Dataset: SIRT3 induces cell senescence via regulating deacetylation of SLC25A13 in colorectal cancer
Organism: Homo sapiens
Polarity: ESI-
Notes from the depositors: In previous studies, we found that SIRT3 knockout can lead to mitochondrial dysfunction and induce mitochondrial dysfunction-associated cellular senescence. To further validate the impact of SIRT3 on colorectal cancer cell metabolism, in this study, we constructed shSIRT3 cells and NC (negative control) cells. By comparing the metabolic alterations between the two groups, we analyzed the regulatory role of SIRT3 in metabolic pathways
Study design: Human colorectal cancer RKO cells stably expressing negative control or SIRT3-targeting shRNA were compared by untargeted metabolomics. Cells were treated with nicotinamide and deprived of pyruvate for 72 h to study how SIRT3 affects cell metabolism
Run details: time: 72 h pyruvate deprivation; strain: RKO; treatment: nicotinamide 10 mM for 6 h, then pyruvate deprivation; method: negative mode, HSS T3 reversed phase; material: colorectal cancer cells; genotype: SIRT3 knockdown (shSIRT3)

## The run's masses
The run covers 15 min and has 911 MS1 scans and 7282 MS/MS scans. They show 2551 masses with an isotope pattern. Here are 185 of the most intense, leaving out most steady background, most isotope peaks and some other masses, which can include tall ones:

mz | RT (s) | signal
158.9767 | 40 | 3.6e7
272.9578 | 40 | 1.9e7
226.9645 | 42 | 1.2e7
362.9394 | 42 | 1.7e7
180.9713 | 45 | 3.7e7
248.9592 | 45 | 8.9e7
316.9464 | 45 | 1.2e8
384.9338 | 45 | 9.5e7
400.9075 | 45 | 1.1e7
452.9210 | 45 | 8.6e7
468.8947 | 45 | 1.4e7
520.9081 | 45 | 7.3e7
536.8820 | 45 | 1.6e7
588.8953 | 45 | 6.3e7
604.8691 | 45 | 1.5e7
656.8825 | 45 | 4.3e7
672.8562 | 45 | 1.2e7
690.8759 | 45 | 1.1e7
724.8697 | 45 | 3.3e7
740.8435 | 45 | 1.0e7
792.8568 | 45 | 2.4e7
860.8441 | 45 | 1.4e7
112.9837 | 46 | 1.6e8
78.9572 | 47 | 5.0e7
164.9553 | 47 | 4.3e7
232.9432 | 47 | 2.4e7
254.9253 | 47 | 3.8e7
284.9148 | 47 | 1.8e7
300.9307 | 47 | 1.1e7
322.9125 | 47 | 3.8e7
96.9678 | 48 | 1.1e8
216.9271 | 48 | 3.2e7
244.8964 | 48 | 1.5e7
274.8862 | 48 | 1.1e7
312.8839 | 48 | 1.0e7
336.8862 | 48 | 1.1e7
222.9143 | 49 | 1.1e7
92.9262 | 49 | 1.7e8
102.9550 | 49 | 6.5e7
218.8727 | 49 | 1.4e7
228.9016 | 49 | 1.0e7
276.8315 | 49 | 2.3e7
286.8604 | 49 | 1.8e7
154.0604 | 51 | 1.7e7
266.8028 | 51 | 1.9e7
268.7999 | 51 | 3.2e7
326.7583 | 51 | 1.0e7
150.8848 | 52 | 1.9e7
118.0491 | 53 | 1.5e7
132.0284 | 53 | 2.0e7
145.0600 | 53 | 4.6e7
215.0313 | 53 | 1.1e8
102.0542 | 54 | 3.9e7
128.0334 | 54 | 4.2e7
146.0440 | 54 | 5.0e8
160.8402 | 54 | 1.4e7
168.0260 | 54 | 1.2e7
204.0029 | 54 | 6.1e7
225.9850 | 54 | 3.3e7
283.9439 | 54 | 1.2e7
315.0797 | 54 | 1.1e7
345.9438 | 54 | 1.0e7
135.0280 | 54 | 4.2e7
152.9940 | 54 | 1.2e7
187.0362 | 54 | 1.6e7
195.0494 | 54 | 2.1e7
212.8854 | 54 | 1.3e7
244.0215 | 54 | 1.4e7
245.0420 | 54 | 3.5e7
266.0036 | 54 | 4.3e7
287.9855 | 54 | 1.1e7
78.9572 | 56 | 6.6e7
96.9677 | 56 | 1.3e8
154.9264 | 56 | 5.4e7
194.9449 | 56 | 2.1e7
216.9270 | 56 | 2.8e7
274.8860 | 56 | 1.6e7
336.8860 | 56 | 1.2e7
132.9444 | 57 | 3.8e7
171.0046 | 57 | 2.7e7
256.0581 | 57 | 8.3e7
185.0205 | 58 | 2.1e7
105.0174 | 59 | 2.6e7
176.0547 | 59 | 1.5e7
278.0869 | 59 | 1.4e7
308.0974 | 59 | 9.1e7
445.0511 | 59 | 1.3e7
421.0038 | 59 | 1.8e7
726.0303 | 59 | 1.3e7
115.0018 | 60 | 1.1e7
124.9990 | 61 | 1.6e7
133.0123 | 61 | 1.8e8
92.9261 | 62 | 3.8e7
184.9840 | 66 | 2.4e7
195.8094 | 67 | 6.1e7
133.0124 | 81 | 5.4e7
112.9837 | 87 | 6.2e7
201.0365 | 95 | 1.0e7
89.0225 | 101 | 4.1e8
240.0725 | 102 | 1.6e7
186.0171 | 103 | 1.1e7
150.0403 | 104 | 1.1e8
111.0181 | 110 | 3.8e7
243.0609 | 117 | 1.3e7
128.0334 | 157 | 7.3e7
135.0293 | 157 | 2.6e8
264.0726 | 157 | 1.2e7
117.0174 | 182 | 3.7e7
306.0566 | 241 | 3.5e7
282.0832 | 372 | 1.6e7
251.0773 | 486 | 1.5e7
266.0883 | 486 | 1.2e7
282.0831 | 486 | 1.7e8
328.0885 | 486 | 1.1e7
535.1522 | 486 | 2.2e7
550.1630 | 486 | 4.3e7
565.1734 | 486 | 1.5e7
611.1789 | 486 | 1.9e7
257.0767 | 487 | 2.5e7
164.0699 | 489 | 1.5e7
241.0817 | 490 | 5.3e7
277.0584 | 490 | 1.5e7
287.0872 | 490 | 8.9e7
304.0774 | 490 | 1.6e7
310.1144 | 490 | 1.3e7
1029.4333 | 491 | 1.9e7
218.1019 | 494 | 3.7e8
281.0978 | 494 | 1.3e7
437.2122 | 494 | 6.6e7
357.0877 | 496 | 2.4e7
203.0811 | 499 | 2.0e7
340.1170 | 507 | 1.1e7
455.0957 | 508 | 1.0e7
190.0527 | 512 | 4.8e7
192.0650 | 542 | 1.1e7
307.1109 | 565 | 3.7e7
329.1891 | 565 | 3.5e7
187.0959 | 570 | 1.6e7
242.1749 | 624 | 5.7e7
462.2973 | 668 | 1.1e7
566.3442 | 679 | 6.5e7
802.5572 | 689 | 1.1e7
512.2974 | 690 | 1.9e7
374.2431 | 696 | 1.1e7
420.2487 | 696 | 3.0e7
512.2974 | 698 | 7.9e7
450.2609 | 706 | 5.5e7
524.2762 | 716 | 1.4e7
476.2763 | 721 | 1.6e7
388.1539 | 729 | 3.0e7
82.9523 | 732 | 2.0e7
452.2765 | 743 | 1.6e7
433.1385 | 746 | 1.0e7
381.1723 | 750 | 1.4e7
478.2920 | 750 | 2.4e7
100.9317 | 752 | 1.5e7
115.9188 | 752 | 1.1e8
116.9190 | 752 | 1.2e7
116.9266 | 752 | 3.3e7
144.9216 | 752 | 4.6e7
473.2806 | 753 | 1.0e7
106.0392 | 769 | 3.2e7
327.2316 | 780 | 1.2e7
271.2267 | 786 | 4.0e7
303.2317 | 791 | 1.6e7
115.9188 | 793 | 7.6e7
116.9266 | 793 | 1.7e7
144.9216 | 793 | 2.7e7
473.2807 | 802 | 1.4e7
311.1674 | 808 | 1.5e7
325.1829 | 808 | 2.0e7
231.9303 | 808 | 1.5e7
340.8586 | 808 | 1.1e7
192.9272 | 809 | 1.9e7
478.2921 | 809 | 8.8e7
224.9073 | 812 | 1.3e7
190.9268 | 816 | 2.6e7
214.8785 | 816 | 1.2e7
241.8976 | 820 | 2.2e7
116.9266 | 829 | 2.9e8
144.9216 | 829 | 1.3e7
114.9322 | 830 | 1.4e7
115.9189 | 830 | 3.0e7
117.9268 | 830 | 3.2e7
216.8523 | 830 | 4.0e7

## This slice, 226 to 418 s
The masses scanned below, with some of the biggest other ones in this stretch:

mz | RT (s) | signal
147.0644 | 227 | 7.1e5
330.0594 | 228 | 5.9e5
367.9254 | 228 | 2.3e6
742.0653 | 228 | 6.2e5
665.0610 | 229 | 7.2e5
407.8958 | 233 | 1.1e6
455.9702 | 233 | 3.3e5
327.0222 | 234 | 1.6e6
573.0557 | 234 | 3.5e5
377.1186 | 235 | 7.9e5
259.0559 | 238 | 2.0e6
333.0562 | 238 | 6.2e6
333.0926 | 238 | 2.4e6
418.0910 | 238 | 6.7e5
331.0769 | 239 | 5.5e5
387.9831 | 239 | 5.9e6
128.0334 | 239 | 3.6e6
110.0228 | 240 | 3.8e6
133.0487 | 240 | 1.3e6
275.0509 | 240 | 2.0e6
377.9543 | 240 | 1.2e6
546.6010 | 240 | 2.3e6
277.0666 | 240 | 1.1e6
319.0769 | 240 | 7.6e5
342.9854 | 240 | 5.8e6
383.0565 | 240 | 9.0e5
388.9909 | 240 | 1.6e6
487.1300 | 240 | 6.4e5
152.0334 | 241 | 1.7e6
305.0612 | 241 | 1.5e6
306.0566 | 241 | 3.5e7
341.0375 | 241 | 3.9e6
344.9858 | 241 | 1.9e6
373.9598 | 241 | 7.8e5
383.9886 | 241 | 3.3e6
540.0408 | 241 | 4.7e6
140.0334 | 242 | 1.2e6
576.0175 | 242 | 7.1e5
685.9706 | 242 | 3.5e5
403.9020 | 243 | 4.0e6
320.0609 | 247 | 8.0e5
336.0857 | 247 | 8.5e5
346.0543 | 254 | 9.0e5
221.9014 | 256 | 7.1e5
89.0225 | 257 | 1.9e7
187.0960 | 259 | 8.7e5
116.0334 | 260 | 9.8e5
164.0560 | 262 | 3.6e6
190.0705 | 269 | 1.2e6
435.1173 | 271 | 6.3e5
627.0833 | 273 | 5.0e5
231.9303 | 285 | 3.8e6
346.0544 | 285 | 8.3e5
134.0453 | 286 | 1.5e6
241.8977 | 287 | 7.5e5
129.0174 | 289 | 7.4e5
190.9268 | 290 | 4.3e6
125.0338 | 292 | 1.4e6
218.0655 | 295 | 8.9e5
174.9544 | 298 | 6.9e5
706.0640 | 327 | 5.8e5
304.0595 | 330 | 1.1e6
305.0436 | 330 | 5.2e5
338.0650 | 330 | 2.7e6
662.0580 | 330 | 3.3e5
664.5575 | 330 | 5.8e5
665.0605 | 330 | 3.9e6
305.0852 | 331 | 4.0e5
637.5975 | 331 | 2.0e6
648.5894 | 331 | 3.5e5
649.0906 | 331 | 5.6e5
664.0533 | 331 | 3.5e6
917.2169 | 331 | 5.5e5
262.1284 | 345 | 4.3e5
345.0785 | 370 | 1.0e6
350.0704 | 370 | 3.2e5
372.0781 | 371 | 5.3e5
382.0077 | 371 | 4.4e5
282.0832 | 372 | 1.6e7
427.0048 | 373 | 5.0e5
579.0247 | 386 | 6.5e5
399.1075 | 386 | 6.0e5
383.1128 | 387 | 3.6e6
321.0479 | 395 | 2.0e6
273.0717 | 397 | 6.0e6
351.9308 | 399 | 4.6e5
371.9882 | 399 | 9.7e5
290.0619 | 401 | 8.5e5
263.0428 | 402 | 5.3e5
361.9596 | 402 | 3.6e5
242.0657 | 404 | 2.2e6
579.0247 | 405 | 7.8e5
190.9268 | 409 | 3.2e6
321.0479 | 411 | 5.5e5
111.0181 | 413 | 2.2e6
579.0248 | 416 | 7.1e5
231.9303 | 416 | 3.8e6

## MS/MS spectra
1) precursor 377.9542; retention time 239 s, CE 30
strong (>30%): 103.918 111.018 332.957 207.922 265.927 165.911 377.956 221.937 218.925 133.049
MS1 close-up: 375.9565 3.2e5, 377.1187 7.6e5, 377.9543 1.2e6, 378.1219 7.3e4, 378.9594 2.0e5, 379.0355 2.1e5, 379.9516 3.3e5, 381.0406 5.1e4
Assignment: Likely inorganic or metal-containing ion. (p = 0.80)

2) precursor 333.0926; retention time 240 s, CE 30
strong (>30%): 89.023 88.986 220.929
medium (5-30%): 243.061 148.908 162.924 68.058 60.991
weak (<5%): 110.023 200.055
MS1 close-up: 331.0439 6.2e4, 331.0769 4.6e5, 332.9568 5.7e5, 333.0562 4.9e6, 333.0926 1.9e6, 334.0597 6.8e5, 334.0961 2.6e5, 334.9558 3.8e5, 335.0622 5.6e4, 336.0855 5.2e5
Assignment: The ion is C12H17N2O9-. A better scan would help confirm this. Some main peaks are unassigned, so the spectrum may be mixed. The spectrum may be mixed.

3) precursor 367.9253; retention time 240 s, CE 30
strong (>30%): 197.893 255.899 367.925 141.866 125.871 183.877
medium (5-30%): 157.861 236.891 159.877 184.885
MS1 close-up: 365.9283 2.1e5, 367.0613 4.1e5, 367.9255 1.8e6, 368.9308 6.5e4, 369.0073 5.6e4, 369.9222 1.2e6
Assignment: Likely inorganic or metal-containing ion. (p = 0.80)

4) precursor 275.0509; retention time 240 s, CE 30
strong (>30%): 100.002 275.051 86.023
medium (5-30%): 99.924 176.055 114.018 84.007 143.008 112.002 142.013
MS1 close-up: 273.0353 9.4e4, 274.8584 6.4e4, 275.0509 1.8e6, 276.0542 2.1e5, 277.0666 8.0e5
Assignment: C9H11N2O8-; most likely C9H12N2O8 as [M-H]-. No structure assigned. Some main peaks are unassigned, so the spectrum may be mixed.

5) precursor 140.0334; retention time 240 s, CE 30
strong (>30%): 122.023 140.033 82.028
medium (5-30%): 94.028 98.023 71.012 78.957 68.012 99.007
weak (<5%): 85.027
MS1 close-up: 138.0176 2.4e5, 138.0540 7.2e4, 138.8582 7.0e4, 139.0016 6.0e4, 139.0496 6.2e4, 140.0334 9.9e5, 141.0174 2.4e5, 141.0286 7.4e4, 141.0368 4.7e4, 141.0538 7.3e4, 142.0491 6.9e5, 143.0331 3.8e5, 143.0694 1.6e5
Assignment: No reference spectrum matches. No formula scored well. Precursor loses H2O to 122.023, C2H2O to 98.023, CH2O2 to 94.028.

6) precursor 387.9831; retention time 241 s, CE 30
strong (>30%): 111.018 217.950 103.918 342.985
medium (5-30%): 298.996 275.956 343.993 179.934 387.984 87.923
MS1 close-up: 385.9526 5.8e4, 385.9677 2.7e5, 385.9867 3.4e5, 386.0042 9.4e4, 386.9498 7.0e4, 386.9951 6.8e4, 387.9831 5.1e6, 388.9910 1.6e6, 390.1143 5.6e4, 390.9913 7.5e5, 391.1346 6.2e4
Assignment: Likely inorganic or metal-containing ion. (p = 0.80)

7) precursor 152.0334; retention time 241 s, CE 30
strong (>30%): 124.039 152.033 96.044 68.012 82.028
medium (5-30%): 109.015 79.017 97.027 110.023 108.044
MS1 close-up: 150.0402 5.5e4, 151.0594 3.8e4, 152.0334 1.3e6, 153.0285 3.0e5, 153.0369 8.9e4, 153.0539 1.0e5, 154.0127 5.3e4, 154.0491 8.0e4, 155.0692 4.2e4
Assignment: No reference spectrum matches. No formula scored well. Precursor loses CO to 124.039, C2H2O to 110.023, CO2 to 108.044.

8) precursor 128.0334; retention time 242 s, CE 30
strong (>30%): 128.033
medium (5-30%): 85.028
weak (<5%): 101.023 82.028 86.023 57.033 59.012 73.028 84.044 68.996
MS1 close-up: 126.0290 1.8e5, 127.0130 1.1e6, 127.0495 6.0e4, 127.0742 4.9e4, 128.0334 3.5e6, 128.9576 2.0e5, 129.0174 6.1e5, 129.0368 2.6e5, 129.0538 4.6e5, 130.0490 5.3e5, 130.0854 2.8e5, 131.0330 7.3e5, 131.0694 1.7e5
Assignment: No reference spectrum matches. No formula scored well. Precursor loses HCN to 101.023, HNCO to 85.028, CH2O2 to 82.028.

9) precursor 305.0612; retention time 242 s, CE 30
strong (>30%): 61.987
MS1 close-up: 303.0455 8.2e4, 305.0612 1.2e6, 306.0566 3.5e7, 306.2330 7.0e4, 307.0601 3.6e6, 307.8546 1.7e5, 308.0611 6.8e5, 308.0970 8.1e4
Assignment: The ion is C10H13N2O9-. This ion alone may not settle the call. Some main peaks are unassigned, so the spectrum may be mixed.

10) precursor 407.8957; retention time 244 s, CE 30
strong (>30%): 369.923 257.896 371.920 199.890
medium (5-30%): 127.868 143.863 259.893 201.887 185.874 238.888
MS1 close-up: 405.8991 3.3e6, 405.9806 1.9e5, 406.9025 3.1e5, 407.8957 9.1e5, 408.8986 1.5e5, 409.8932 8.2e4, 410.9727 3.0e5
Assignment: Likely inorganic or metal-containing ion. (p = 0.80)

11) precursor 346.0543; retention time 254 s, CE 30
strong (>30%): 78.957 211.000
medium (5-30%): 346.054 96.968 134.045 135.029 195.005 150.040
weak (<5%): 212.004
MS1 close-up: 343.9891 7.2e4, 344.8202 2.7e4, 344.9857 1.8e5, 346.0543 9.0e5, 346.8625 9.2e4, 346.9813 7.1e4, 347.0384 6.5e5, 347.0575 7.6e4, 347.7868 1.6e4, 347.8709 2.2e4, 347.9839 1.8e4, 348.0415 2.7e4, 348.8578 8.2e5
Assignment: The ion is C10H13N5O7P-.

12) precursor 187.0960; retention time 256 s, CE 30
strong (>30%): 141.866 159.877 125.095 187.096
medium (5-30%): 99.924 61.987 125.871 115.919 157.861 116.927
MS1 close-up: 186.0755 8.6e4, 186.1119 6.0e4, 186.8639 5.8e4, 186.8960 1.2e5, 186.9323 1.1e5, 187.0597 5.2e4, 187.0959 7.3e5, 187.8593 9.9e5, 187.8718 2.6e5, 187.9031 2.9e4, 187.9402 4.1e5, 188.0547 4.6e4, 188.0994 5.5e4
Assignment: Tentative composition C9H15O4-. Some main peaks are unassigned, so the spectrum may be mixed. The spectrum may be mixed.

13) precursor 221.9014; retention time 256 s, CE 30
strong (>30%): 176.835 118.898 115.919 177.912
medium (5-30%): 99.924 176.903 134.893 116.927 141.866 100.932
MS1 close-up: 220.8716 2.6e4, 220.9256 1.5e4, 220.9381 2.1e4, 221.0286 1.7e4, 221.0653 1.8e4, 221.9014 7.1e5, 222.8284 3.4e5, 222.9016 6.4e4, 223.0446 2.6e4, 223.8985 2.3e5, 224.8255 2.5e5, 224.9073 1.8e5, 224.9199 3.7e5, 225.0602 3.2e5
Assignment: Likely inorganic or metal-containing ion. (p = 0.80)

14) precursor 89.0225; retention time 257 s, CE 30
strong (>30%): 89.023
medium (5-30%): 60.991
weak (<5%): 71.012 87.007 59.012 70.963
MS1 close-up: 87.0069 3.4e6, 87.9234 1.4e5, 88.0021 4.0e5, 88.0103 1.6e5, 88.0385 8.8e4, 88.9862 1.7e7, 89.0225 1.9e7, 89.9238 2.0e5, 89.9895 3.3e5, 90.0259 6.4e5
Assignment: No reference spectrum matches. No formula scored well. Precursor loses H2O to 71.012, C2H4 to 60.991.

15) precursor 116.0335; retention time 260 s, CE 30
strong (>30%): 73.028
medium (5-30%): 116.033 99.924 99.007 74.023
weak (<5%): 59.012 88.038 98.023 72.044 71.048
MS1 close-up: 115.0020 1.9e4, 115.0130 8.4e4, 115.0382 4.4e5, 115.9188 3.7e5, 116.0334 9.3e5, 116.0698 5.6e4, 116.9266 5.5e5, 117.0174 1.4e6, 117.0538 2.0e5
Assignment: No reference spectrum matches. No formula scored well. Precursor loses NH3 to 99.007, HNCO to 73.028.

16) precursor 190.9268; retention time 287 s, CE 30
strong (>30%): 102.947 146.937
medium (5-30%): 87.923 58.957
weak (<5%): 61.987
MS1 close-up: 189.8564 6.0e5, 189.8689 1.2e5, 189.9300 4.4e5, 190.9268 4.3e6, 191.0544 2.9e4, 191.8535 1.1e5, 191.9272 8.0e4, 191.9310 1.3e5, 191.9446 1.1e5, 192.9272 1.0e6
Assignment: Likely inorganic or metal-containing ion. (p = 0.80)

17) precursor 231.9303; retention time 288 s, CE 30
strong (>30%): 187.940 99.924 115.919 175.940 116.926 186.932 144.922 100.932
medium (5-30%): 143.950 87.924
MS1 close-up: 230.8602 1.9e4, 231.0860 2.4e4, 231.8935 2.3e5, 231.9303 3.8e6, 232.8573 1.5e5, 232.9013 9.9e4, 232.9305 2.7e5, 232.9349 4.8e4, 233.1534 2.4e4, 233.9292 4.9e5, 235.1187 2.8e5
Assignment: Likely inorganic or metal-containing ion. (p = 0.80)

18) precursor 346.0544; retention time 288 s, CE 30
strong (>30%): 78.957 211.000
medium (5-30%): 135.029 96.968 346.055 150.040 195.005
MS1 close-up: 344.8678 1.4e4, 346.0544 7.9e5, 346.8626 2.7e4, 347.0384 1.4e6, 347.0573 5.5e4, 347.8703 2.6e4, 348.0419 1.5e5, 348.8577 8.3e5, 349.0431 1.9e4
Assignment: [M-H]- of C10H14N5O7P; best candidate, uncertain: 2'-Deoxyguanosine 5'-monophosphate, Nc1nc(O)c2ncn(C3CC(O)C(COP(=O)(O)O)O3)c2n1. Some main peaks are unassigned, so the spectrum may be mixed.

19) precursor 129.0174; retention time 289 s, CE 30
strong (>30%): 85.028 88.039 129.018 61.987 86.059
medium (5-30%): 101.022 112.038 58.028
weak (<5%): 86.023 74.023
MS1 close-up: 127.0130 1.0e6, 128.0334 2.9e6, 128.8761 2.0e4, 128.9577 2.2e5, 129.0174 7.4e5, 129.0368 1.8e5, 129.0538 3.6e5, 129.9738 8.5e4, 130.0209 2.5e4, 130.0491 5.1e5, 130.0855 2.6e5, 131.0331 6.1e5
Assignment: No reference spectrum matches. No formula scored well. Precursor loses CO2 to 85.028. The spectrum may be mixed.

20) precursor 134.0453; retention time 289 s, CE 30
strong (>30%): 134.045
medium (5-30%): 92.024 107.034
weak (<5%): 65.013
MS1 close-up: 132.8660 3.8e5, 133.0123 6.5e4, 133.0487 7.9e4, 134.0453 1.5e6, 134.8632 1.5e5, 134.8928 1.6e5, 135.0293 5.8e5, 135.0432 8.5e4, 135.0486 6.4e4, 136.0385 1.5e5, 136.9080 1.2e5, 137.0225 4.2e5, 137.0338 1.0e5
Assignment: Tentative composition C4H8NO4-. A better scan would help confirm this.

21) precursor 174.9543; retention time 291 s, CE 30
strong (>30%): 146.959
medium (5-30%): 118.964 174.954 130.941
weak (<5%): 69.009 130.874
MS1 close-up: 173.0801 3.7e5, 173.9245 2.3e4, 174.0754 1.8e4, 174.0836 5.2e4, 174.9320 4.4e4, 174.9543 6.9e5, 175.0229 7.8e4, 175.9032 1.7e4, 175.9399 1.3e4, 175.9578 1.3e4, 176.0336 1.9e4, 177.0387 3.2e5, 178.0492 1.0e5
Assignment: Likely inorganic or metal-containing ion. (p = 0.80)

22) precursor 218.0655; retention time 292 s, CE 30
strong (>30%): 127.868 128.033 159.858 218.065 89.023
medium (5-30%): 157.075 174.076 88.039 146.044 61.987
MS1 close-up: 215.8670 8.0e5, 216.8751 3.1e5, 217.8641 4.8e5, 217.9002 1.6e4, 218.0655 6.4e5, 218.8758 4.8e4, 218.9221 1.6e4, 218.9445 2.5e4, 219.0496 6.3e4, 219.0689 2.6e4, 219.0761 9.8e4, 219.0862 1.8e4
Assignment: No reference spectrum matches. No formula scored well. Precursor loses CO2 to 174.076, C5H7NO3 to 89.023.

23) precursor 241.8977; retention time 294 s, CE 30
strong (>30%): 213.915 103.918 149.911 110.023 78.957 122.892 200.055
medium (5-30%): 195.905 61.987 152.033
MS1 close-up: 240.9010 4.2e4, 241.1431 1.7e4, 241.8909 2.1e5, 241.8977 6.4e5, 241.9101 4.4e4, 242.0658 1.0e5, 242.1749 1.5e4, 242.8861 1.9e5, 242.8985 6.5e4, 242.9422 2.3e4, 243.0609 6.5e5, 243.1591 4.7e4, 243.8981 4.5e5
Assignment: Likely inorganic or metal-containing ion. A better scan would help confirm this. (p = 0.78)

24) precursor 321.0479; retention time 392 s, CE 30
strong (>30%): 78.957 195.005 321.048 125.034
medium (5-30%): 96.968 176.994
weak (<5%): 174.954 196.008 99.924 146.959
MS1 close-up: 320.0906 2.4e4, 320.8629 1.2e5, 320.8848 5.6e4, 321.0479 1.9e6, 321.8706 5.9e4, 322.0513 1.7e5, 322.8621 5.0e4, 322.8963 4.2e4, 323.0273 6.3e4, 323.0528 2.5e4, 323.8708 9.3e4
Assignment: Putatively Thymidine 5'-monophosphate (C10H15N2O8P, [M-H]-): Cc1cn(C2CC(O)C(COP(=O)(O)O)O2)c(=O)[nH]c1=O.
Peak formulas, by exact mass: 146.959: C2N2O4P-; 174.954: C3N2O5P-; 176.994: C5H6O5P-; 195.005: C5H8O6P- (*C1CC(O)C(COP(=O)(O)O)O1); 321.048: precursor

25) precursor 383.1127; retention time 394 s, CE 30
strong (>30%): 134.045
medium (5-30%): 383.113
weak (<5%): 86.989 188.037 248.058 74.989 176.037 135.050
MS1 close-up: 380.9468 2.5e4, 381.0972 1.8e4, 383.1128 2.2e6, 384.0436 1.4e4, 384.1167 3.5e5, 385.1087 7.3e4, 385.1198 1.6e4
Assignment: Level 2: S-adenosylhomocysteine | C14H20N6O5S | [M-H]- | Nc1ncnc2c1ncn2C1OC(CSCCC(N)C(=O)O)C(O)C1O.
Peak formulas, by exact mass: 134.045: C4H8NO4-; 176.037: C6H10NO3S-; 248.058: C9H14NO5S- (*C1OC(CSCCC(N)C(=O)O)C(O)C1O); 383.113: precursor

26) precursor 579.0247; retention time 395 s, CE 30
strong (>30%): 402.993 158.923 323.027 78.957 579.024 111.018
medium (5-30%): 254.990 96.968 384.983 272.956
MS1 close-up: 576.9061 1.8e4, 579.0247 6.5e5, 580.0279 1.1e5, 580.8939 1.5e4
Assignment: [M-H]-, C15H22N2O18P2, O=C(O)C1OC(OP(=O)(O)OP(=O)(O)OCC2OC(n3ccc(=O)[nH]c3=O)C(O)C2O)C(O)C(O)C1O, Uridine 5'-diphosphoglucuronic acid [level 2] Isomers are not excluded.
Peak formulas, by exact mass: 254.990: C6H8O9P-; 323.027: C9H12N2O9P-; 402.993: C9H13N2O12P2-; 579.024: precursor

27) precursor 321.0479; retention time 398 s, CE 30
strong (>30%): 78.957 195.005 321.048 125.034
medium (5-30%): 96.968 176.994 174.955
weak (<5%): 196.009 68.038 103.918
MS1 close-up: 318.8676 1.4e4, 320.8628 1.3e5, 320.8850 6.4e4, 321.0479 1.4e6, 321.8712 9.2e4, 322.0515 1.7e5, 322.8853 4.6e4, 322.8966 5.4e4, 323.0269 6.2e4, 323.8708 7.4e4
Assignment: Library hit: Thymidine 5'-monophosphate; C10H15N2O8P; [M-H]-; Cc1cn(C2CC(O)C(COP(=O)(O)O)O2)c(=O)[nH]c1=O.
Peak formulas, by exact mass: 174.955: C3N2O5P-; 176.994: C5H6O5P-; 195.005: C5H8O6P- (*C1CC(O)C(COP(=O)(O)O)O1); 321.048: precursor

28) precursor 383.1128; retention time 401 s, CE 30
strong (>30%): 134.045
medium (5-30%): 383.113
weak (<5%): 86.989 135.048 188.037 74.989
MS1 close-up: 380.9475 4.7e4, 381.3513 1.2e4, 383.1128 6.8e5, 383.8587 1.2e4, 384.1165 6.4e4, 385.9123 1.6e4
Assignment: Level 2: S-adenosylhomocysteine | C14H20N6O5S | [M-H]- | Nc1ncnc2c1ncn2C1OC(CSCCC(N)C(=O)O)C(O)C1O.
Peak formulas, by exact mass: 134.045: C4H8NO4-; 188.037: C7H10NO3S-; 383.113: precursor

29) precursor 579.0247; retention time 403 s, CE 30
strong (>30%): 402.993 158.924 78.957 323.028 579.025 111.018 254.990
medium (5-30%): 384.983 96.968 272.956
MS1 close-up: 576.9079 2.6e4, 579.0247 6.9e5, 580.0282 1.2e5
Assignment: Uridine 5'-diphosphoglucuronic acid, C15H22N2O18P2, [M-H]-, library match (level 2). SMILES O=C(O)C1OC(OP(=O)(O)OP(=O)(O)OCC2OC(n3ccc(=O)[nH]c3=O)C(O)C2O)C(O)C(O)C1O Isomers are not excluded.
Peak formulas, by exact mass: 254.990: C6H8O9P-; 402.993: C9H13N2O12P2-; 579.025: precursor

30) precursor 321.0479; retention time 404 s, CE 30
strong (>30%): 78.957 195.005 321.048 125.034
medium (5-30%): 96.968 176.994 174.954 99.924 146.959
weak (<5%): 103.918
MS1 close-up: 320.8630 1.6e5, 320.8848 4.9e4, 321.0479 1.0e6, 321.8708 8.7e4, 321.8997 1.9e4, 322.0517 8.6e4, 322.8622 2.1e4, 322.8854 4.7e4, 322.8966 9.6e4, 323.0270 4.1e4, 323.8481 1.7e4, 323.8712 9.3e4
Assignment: Neutral formula C10H15N2O8P ([M-H]-); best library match Thymidine 5'-monophosphate, SMILES Cc1cn(C2CC(O)C(COP(=O)(O)O)O2)c(=O)[nH]c1=O.
Peak formulas, by exact mass: 146.959: C2N2O4P-; 174.954: C3N2O5P-; 176.994: C5H6O5P-; 195.005: C5H8O6P- (*C1CC(O)C(COP(=O)(O)O)O1); 321.048: precursor

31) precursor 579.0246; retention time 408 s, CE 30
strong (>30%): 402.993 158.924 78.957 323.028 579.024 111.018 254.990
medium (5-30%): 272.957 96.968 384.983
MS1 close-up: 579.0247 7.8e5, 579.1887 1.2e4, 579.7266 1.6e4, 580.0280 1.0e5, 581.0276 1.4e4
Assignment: [M-H]- of Uridine 5'-diphosphoglucuronic acid (C15H22N2O18P2); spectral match. O=C(O)C1OC(OP(=O)(O)OP(=O)(O)OCC2OC(n3ccc(=O)[nH]c3=O)C(O)C2O)C(O)C(O)C1O Stereochemistry is not determined.
Peak formulas, by exact mass: 254.990: C6H8O9P-; 323.028: C7H17O10P2-; 402.993: C9H13N2O12P2-; 579.024: precursor

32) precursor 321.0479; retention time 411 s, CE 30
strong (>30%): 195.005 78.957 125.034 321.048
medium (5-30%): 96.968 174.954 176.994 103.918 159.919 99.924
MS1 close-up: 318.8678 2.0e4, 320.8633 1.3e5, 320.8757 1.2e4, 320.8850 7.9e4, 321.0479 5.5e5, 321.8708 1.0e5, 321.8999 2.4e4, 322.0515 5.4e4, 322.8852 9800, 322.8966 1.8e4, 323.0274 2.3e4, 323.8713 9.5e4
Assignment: Neutral formula C10H15N2O8P ([M-H]-); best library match Thymidine 5'-monophosphate, SMILES Cc1cn(C2CC(O)C(COP(=O)(O)O)O2)c(=O)[nH]c1=O.
Peak formulas, by exact mass: 174.954: C3N2O5P-; 176.994: C5H6O5P-; 195.005: C5H8O6P- (*C1CC(O)C(COP(=O)(O)O)O1); 321.048: precursor

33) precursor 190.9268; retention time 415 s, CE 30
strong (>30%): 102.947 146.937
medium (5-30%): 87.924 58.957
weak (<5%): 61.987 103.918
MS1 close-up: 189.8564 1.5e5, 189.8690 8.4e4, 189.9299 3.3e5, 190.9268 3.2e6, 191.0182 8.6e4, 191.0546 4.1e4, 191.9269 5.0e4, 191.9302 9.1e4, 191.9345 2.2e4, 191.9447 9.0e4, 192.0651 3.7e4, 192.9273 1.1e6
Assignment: Likely inorganic or metal-containing ion. (p = 0.80)

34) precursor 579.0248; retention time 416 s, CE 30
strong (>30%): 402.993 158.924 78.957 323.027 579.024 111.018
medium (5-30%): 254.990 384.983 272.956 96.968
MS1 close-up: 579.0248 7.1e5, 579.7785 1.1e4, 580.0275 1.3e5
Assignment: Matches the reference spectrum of Uridine 5'-diphosphoglucuronic acid. Formula C15H22N2O18P2, ion [M-H]-, structure O=C(O)C1OC(OP(=O)(O)OP(=O)(O)OCC2OC(n3ccc(=O)[nH]c3=O)C(O)C2O)C(O)C(O)C1O. Isomers are not excluded.
Peak formulas, by exact mass: 254.990: C6H8O9P-; 402.993: C9H13N2O12P2-; 579.024: precursor

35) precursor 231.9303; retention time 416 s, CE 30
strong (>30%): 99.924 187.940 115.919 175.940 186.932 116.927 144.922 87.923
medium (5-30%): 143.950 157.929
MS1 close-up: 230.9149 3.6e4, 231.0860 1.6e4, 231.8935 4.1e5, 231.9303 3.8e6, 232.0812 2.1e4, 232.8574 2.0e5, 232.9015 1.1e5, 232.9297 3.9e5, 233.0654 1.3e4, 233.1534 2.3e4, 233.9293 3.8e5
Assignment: Likely inorganic or metal-containing ion. (p = 0.80)

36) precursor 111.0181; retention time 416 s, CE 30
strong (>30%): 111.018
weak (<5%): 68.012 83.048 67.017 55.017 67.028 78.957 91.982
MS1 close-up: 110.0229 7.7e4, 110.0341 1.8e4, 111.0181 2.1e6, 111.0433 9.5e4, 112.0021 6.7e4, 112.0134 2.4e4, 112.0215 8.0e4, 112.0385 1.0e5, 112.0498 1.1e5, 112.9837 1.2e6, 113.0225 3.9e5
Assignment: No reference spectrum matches. No formula scored well. Precursor loses HNCO to 68.012, CO2 to 67.028.

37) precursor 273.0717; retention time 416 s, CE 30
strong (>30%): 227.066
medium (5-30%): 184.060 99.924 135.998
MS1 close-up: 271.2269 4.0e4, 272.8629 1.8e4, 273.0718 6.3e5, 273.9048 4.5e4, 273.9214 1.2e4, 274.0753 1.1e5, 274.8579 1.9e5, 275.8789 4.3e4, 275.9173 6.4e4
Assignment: The ion is C10H13N2O7-. (p = 1.00).
Peak formulas, by exact mass: 184.060: C8H10NO4-; 227.066: C9H11N2O5-

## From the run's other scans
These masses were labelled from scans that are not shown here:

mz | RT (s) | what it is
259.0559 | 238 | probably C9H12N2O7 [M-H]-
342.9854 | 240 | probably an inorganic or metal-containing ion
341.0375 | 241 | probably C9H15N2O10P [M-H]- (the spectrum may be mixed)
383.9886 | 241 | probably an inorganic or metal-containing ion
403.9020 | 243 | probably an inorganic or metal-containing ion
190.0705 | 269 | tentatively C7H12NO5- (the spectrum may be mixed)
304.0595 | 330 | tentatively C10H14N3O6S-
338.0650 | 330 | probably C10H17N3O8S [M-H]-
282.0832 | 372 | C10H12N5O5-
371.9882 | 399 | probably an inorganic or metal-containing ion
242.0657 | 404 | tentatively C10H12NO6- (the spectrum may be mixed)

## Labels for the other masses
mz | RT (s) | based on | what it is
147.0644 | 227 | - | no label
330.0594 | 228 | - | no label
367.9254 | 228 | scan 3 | probably an inorganic or metal-containing ion
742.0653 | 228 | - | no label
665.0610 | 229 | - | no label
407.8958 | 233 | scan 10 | probably an inorganic or metal-containing ion
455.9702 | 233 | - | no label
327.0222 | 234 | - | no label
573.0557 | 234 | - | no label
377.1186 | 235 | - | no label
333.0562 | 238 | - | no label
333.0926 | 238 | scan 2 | probably C12H17N2O9- (the spectrum may be mixed)
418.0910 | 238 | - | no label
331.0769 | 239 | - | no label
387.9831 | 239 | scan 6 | probably an inorganic or metal-containing ion
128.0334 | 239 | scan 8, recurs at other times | no label (perhaps background, or a peak's tail)
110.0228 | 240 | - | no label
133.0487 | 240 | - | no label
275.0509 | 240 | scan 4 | probably C9H12N2O8 [M-H]- (the spectrum may be mixed)
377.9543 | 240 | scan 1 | probably an inorganic or metal-containing ion
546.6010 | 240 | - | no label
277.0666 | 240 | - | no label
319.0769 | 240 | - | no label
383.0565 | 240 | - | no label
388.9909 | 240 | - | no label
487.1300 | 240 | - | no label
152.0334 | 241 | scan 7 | no label
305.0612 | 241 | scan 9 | probably C10H13N2O9- (the spectrum may be mixed)
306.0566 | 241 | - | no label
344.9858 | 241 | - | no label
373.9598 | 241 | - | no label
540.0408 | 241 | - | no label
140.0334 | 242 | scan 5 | no label
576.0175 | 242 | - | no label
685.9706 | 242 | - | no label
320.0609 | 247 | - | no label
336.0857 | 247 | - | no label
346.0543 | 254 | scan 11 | probably C10H13N5O7P-
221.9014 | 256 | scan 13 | probably an inorganic or metal-containing ion
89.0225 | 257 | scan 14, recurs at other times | no label (perhaps background, or a peak's tail)
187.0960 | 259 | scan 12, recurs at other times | tentatively C9H15O4- (the spectrum may be mixed) (perhaps background, or a peak's tail)
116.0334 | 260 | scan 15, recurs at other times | no label (perhaps background, or a peak's tail)
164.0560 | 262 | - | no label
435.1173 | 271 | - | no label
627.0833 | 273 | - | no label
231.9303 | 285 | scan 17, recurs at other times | probably an inorganic or metal-containing ion (perhaps background, or a peak's tail)
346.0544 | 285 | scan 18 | tentatively 2'-Deoxyguanosine 5'-monophosphate, C10H14N5O7P [M-H]- (the spectrum may be mixed)
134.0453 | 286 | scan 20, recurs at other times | tentatively C4H8NO4- (perhaps background, or a peak's tail)
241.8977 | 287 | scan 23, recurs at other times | probably an inorganic or metal-containing ion (perhaps background, or a peak's tail)
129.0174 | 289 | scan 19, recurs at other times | no label (perhaps background, or a peak's tail)
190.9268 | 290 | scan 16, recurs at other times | probably an inorganic or metal-containing ion (perhaps background, or a peak's tail)
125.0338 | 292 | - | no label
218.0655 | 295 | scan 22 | no label
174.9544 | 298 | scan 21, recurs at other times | probably an inorganic or metal-containing ion (perhaps background, or a peak's tail)
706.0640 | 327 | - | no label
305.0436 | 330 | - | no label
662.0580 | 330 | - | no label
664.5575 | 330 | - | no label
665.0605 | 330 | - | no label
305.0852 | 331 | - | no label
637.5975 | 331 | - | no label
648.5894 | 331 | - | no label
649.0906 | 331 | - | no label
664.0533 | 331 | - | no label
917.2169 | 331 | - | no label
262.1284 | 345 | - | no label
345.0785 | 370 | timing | probably [M+NO3]- of the molecule that gives 282.0832 (C10H13N5O5)
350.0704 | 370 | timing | probably [M-H+HCOONa]- of the molecule that gives 282.0832 (C10H13N5O5)
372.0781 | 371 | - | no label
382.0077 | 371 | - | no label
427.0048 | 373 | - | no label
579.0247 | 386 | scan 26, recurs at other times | putatively Uridine 5'-diphosphoglucuronic acid or an isomer, C15H22N2O18P2 [M-H]- (perhaps background, or a peak's tail)
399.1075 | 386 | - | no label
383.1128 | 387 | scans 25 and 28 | putatively S-adenosylhomocysteine, C14H20N6O5S [M-H]-
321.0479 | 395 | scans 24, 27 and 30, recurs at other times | putatively Thymidine 5'-monophosphate, C10H15N2O8P [M-H]- (perhaps background, or a peak's tail)
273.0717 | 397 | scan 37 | C10H13N2O7-, which with 263.0428 and 290.0619 fits [M+HCOO]- of C9H12N2O5
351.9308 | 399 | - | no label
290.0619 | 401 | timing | probably [M+NO3]- of the molecule that gives 273.0717 (C9H12N2O5)
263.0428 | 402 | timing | probably [M+Cl]- of the molecule that gives 273.0717 (C9H12N2O5)
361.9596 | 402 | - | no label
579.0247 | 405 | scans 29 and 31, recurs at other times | putatively Uridine 5'-diphosphoglucuronic acid or an isomer, C15H22N2O18P2 [M-H]- (perhaps background, or a peak's tail)
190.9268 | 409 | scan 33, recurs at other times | probably an inorganic or metal-containing ion (perhaps background, or a peak's tail)
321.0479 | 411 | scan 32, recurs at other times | putatively Thymidine 5'-monophosphate, C10H15N2O8P [M-H]- (perhaps background, or a peak's tail)
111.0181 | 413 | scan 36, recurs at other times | no label (perhaps background, or a peak's tail)
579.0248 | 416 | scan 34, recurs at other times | putatively Uridine 5'-diphosphoglucuronic acid or an isomer, C15H22N2O18P2 [M-H]- (perhaps background, or a peak's tail)
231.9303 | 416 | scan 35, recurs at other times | probably an inorganic or metal-containing ion (perhaps background, or a peak's tail)

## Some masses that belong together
- At 372 s, 3 masses probably come from one molecule, C10H13N5O5: 282.0832 [M-H]-, 345.0785 [M+NO3]- and 350.0704 [M-H+HCOONa]-.
- At 397 s, 3 masses probably come from one molecule, C9H12N2O5: 273.0717 [M+HCOO]-, 263.0428 [M+Cl]- and 290.0619 [M+NO3]-.